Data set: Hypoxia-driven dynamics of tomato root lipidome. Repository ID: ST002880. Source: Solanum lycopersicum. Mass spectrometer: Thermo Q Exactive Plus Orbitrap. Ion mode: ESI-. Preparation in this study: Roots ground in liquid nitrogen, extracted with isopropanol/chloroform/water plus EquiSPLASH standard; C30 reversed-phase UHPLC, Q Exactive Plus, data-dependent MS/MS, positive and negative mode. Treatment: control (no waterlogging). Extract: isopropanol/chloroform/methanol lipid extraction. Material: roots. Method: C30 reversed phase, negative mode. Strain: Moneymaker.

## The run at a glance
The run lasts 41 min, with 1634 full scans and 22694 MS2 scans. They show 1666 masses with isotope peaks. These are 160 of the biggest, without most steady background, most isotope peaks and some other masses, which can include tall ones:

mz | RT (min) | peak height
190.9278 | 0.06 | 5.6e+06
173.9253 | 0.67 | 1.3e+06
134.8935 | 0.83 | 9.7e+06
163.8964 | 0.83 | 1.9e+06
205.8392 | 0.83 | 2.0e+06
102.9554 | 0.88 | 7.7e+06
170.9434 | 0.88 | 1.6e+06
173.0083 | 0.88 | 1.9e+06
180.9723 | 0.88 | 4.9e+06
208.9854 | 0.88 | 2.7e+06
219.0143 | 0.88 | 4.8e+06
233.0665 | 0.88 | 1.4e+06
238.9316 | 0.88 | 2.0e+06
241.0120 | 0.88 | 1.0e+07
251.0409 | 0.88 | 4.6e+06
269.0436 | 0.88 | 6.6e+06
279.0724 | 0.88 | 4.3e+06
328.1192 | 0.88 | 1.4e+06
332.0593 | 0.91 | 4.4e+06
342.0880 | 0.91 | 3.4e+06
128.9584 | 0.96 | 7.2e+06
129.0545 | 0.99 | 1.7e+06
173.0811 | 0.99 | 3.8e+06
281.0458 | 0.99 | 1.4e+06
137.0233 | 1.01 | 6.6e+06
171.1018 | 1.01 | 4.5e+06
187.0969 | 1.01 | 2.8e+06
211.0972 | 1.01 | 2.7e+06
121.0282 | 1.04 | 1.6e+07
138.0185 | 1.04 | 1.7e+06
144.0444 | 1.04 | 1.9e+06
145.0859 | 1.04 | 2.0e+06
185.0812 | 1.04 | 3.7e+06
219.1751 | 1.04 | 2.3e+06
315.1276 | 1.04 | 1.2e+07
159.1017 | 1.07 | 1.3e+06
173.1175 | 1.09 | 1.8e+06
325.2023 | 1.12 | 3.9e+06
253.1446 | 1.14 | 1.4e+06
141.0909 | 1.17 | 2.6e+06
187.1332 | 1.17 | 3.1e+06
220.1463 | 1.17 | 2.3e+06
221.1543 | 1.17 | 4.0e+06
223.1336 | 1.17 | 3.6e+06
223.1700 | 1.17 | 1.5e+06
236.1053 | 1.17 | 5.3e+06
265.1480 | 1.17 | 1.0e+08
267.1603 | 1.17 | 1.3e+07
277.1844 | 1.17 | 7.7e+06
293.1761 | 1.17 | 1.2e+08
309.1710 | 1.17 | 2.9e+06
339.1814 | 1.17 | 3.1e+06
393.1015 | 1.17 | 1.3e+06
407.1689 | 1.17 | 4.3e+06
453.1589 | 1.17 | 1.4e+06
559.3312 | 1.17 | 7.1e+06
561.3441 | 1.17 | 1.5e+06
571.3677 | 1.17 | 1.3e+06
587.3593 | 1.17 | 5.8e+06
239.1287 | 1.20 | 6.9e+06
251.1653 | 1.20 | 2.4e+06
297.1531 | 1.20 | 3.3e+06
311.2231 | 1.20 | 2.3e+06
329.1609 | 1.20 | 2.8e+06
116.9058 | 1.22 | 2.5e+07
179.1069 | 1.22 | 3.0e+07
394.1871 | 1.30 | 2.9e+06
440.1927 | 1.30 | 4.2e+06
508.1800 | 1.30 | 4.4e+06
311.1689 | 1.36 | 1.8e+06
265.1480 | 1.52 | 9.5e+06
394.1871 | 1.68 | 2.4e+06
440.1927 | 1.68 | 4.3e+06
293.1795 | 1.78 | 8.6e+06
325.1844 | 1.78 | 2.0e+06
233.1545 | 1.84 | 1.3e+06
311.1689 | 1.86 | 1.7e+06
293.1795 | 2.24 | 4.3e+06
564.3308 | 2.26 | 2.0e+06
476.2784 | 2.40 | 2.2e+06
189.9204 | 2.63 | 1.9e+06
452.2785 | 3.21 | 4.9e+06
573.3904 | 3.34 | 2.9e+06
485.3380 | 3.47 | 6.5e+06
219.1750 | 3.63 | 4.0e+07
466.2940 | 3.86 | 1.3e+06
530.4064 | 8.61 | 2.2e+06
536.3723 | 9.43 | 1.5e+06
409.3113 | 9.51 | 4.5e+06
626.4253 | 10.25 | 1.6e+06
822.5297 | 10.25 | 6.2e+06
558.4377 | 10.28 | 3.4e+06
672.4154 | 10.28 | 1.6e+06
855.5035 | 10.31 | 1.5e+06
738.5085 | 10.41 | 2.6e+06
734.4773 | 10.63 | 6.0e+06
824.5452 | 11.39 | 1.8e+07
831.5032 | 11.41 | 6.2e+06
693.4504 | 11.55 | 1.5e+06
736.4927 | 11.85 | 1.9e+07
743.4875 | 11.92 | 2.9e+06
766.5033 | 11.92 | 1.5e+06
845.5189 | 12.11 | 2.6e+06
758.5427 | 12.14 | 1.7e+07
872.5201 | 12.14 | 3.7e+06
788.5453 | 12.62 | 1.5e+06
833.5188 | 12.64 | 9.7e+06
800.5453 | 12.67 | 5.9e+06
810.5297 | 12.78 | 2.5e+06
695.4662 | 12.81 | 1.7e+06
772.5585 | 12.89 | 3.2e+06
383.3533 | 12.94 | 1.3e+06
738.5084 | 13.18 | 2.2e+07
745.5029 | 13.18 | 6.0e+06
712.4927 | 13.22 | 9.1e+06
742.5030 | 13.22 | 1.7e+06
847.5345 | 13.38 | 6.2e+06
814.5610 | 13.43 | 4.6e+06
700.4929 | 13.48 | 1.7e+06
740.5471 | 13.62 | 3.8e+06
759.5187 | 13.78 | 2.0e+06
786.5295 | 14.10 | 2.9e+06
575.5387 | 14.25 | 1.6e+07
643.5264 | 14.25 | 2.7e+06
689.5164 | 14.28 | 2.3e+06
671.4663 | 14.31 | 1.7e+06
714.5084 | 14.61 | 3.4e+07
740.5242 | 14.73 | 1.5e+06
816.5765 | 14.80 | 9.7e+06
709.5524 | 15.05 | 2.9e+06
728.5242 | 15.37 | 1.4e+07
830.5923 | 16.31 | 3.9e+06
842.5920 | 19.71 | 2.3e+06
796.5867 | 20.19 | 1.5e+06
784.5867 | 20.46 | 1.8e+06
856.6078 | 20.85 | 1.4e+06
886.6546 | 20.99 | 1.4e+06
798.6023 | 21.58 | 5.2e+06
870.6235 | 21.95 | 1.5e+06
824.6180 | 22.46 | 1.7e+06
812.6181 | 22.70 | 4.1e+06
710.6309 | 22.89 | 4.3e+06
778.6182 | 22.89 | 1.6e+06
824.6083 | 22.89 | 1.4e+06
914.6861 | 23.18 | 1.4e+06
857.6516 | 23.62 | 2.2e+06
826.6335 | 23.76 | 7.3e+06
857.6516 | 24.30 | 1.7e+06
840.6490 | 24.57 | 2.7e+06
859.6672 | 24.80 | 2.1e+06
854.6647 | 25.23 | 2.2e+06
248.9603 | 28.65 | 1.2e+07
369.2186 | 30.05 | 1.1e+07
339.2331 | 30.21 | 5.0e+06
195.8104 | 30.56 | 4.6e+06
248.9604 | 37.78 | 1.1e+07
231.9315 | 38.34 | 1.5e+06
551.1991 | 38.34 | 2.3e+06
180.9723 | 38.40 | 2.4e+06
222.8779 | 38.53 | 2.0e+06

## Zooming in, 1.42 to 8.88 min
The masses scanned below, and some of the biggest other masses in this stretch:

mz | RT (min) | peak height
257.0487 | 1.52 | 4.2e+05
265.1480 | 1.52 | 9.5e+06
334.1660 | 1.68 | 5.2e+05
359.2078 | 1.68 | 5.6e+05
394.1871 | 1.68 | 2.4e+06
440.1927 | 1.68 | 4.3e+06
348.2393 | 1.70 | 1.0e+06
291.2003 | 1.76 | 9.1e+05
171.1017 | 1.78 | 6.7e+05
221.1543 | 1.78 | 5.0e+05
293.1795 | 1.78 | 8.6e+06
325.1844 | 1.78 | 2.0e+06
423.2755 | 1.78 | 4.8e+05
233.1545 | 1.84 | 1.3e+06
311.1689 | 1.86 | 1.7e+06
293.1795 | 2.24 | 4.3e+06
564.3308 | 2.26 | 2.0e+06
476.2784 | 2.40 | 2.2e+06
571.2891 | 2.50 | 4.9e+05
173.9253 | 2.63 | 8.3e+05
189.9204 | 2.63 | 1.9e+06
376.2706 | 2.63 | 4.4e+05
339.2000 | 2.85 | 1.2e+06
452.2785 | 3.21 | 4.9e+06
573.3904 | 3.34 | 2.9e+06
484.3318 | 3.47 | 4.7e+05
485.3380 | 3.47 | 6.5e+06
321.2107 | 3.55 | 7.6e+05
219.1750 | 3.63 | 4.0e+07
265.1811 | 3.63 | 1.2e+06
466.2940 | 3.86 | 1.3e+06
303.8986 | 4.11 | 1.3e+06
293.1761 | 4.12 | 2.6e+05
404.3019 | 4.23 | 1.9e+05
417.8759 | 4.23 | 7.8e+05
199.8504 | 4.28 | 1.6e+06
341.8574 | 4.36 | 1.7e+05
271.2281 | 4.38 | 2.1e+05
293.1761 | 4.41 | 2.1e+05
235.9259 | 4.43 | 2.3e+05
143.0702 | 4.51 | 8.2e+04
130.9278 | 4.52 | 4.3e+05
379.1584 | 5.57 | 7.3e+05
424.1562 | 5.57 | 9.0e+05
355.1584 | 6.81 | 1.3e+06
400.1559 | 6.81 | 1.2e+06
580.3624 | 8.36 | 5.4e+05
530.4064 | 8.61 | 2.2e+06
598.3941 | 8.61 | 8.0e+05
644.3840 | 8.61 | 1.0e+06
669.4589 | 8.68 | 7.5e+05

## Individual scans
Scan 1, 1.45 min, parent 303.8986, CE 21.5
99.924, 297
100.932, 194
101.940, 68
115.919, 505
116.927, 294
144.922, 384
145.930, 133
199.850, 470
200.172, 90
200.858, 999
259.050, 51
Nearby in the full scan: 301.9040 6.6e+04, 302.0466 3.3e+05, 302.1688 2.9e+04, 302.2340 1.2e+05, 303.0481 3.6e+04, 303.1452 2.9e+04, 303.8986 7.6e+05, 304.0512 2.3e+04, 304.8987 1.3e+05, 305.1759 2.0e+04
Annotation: Reads as inorganic or metal-containing ion. Confidence 0.80.

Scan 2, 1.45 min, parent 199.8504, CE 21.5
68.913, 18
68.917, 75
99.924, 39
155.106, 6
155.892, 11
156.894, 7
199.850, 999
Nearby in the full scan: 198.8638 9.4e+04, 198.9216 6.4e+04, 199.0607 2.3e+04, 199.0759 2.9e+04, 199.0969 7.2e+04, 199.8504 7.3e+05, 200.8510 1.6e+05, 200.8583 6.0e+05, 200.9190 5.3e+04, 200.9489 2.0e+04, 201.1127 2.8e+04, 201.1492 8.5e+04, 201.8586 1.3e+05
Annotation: Reads as inorganic or metal-containing ion. Confidence 0.65.

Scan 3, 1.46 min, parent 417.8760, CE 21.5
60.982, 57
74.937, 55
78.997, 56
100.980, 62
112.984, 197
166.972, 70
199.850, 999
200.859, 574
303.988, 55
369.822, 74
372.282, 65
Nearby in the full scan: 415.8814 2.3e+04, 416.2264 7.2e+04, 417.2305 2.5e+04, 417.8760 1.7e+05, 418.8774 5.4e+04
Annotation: Reads as inorganic or metal-containing ion. A better scan would help confirm this. Confidence 0.78.

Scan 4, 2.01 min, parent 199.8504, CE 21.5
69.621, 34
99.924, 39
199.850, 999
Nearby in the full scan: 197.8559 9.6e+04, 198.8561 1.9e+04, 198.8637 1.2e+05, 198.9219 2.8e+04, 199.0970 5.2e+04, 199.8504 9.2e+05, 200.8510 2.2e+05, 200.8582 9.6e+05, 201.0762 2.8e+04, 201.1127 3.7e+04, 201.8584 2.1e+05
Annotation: Reads as inorganic or metal-containing ion. A better scan would help confirm this. Confidence 0.78.

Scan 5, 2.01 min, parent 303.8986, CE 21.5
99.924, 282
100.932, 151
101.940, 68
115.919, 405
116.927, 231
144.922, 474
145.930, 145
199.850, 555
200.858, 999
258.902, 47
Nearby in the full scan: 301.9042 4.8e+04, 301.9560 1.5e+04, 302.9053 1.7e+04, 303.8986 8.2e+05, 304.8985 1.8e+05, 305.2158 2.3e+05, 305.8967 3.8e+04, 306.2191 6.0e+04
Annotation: Reads as inorganic or metal-containing ion. Confidence 0.80.

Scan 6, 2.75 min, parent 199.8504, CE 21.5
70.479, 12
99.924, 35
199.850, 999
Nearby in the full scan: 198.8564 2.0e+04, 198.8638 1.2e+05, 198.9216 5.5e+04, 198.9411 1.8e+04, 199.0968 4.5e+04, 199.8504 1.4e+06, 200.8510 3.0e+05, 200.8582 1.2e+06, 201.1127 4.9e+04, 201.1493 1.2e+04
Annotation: Reads as inorganic or metal-containing ion. A better scan would help confirm this. Confidence 0.78.

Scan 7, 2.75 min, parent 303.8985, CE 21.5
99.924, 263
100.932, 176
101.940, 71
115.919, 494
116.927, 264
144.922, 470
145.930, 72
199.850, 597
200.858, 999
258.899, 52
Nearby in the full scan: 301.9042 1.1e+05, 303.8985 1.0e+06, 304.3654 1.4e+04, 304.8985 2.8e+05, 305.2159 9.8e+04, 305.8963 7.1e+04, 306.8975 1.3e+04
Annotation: Reads as inorganic or metal-containing ion. Confidence 0.80.

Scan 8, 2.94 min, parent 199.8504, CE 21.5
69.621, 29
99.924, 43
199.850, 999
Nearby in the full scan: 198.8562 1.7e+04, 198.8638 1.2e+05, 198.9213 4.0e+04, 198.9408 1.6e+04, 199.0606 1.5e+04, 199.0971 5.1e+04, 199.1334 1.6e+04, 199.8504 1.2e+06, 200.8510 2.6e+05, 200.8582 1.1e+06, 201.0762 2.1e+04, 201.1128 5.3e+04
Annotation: Reads as inorganic or metal-containing ion. A better scan would help confirm this. Confidence 0.78.

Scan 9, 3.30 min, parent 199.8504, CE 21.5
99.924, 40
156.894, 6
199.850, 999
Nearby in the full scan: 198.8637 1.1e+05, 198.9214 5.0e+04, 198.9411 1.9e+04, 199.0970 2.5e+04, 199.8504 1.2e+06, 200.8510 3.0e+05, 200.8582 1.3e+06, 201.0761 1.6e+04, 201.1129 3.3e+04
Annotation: Reads as inorganic or metal-containing ion. A better scan would help confirm this. Confidence 0.78.

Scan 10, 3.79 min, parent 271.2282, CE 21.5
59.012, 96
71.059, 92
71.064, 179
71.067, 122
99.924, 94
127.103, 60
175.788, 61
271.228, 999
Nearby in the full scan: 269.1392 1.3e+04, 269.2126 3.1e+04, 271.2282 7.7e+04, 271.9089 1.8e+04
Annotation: Best ion formula, uncertain: C16H31O3-. A better scan would help confirm this.

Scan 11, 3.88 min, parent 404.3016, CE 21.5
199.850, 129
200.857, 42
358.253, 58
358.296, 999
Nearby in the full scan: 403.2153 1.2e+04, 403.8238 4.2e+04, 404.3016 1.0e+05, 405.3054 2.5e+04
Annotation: Composition C21H42NO6-; not identified further. Confidence 0.95.
Annotated peaks:
  358.296 C20H40NO4- loss of CH2O2

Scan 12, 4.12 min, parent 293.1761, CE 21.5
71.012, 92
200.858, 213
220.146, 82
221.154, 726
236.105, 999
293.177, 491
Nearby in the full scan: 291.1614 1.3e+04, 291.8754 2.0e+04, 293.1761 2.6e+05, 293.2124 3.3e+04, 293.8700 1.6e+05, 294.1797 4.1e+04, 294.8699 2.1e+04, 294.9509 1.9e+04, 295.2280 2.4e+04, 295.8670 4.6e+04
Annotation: Ion C17H25O4-, likely [M-H]- of C17H26O4; structure open. Confidence 0.97.
Annotated peaks:
  221.154 C14H21O2- loss of C3H4O2
  236.105 C13H16O4-•
  293.177 precursor
Candidates for C17H26O4 [M-H]-, with the chance of each:
  CC(C)(C)C1=CC(O)(CCC(=O)O)C=C(C(C)(C)C)C1=O (36%)
  CCOC(=O)C1=CC(O)(C(C)(C)C)C(=O)C(C(C)(C)C)=C1 (4%)
  (3,5-ditert-butyl-4-hydroxyphenyl) 3-hydroxypropanoate, CC(C)(C)c1cc(OC(=O)CCO)cc(C(C)(C)C)c1O (4%)
  other (56%)

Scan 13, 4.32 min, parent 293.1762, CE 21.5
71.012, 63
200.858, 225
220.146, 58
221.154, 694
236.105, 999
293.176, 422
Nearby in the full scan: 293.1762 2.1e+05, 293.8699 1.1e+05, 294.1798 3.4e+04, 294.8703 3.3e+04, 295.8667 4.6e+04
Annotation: Ion C17H25O4-, likely [M-H]- of C17H26O4; structure open. Confidence 0.98.
Annotated peaks:
  221.154 C14H21O2- loss of C3H4O2
  236.105 C13H16O4-•
  293.176 precursor
Candidates for C17H26O4 [M-H]-, with the chance of each:
  CC(C)(C)C1=CC(O)(CCC(=O)O)C=C(C(C)(C)C)C1=O (37%)
  CCOC(=O)C1=CC(O)(C(C)(C)C)C(=O)C(C(C)(C)C)=C1 (4%)
  (3,5-ditert-butyl-4-hydroxyphenyl) 3-hydroxypropanoate, CC(C)(C)c1cc(OC(=O)CCO)cc(C(C)(C)C)c1O (4%)
  other (55%)

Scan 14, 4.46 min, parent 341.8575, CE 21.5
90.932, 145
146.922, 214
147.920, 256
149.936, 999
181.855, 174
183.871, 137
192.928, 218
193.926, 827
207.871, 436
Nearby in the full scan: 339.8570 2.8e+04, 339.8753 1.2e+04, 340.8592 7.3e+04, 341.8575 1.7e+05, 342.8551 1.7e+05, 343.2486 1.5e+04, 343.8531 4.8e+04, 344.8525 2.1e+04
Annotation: Reads as inorganic or metal-containing ion. Confidence 0.80.

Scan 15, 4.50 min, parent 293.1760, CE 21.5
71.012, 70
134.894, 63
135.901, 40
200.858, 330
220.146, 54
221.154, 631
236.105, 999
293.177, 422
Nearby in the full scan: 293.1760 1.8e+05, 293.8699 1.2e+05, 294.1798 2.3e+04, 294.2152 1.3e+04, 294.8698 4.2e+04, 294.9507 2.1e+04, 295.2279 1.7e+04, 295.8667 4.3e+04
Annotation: Ion C17H25O4-, likely [M-H]- of C17H26O4; structure open. Confidence 0.97.
Annotated peaks:
  221.154 C14H21O2- loss of C3H4O2
  236.105 C13H16O4-•
  293.177 precursor
Candidates for C17H26O4 [M-H]-, with the chance of each:
  CC(C)(C)C1=CC(O)(CCC(=O)O)C=C(C(C)(C)C)C1=O (36%)
  CCOC(=O)C1=CC(O)(C(C)(C)C)C(=O)C(C(C)(C)C)=C1 (4%)
  (3,5-ditert-butyl-4-hydroxyphenyl) 3-hydroxypropanoate, CC(C)(C)c1cc(OC(=O)CCO)cc(C(C)(C)C)c1O (4%)
  other (56%)

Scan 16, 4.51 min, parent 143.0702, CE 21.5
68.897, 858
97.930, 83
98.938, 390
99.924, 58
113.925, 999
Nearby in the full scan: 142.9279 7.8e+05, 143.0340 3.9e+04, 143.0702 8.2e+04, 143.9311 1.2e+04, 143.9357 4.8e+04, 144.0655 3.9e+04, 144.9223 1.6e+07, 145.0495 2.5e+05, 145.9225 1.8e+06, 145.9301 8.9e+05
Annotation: Reads as inorganic or metal-containing ion. Confidence 0.80. The spectrum may be mixed.

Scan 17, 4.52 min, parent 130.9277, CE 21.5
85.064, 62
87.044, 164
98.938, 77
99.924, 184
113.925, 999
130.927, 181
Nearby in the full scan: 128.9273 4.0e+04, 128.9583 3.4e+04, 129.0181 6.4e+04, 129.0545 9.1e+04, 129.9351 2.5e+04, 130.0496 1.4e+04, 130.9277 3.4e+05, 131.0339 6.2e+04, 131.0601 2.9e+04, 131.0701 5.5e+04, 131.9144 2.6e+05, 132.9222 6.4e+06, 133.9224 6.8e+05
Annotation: Reads as inorganic or metal-containing ion. Confidence 0.80.

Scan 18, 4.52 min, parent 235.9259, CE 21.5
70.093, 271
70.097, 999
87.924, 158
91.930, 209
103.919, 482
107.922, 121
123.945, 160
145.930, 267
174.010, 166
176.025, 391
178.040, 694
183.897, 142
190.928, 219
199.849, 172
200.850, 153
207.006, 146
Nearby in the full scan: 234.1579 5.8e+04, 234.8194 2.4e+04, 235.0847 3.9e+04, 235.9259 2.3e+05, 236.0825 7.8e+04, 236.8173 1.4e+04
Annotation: Reads as inorganic or metal-containing ion. A better scan would help confirm this. Confidence 0.78.

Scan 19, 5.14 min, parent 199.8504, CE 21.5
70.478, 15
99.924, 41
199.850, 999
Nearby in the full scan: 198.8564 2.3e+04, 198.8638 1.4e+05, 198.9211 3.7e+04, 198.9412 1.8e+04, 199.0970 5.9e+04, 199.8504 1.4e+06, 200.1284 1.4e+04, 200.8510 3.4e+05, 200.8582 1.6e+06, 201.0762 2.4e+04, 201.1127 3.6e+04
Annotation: Reads as inorganic or metal-containing ion. A better scan would help confirm this. Confidence 0.78.

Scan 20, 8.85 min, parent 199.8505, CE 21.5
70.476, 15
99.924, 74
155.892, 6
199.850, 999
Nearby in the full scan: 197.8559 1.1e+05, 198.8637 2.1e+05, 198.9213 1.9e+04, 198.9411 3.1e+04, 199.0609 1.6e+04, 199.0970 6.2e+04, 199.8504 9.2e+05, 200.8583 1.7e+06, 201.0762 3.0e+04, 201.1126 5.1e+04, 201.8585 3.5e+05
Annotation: Reads as inorganic or metal-containing ion. A better scan would help confirm this. Confidence 0.78.

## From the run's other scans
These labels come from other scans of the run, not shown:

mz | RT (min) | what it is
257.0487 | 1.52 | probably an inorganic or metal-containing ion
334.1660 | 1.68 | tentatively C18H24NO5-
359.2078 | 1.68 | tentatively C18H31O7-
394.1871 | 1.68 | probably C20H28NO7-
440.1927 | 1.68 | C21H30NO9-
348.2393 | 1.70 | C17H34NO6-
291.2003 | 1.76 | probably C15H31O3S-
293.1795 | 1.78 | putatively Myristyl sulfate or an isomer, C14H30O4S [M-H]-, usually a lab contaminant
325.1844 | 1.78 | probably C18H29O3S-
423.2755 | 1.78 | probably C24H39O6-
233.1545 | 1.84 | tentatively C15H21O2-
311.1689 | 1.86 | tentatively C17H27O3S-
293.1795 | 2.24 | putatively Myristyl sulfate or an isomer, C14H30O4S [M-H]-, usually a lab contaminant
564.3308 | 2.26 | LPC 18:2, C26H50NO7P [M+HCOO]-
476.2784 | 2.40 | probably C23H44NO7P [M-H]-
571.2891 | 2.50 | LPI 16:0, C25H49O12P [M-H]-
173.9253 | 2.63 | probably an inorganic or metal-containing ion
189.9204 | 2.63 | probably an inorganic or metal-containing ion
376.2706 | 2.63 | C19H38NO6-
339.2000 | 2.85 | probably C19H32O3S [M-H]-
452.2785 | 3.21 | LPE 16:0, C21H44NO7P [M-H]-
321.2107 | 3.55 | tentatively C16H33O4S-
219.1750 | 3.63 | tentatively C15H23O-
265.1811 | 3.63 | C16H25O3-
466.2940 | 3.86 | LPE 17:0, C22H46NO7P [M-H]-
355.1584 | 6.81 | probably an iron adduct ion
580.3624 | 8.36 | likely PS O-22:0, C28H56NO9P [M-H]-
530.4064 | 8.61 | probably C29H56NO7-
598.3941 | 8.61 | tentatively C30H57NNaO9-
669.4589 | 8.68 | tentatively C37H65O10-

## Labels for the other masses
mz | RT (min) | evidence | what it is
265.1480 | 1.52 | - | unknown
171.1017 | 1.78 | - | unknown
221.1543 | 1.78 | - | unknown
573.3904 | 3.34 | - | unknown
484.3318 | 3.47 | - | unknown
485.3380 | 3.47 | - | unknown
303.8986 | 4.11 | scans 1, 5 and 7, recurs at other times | probably an inorganic or metal-containing ion (perhaps background, or a peak's tail)
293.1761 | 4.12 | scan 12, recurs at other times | probably C17H26O4 [M-H]- (perhaps background, or a peak's tail)
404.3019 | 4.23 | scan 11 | C21H42NO6-
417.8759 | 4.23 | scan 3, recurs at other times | probably an inorganic or metal-containing ion (perhaps background, or a peak's tail)
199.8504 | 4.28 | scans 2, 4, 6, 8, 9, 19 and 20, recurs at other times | probably an inorganic or metal-containing ion (perhaps background, or a peak's tail)
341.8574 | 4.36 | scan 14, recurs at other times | probably an inorganic or metal-containing ion (perhaps background, or a peak's tail)
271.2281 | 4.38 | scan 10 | tentatively C16H31O3-
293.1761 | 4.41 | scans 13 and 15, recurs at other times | probably C17H26O4 [M-H]- (perhaps background, or a peak's tail)
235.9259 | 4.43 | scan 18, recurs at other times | probably an inorganic or metal-containing ion (perhaps background, or a peak's tail)
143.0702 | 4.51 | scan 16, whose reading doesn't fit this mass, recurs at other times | unknown (perhaps background, or a peak's tail)
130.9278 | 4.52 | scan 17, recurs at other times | probably an inorganic or metal-containing ion (perhaps background, or a peak's tail)
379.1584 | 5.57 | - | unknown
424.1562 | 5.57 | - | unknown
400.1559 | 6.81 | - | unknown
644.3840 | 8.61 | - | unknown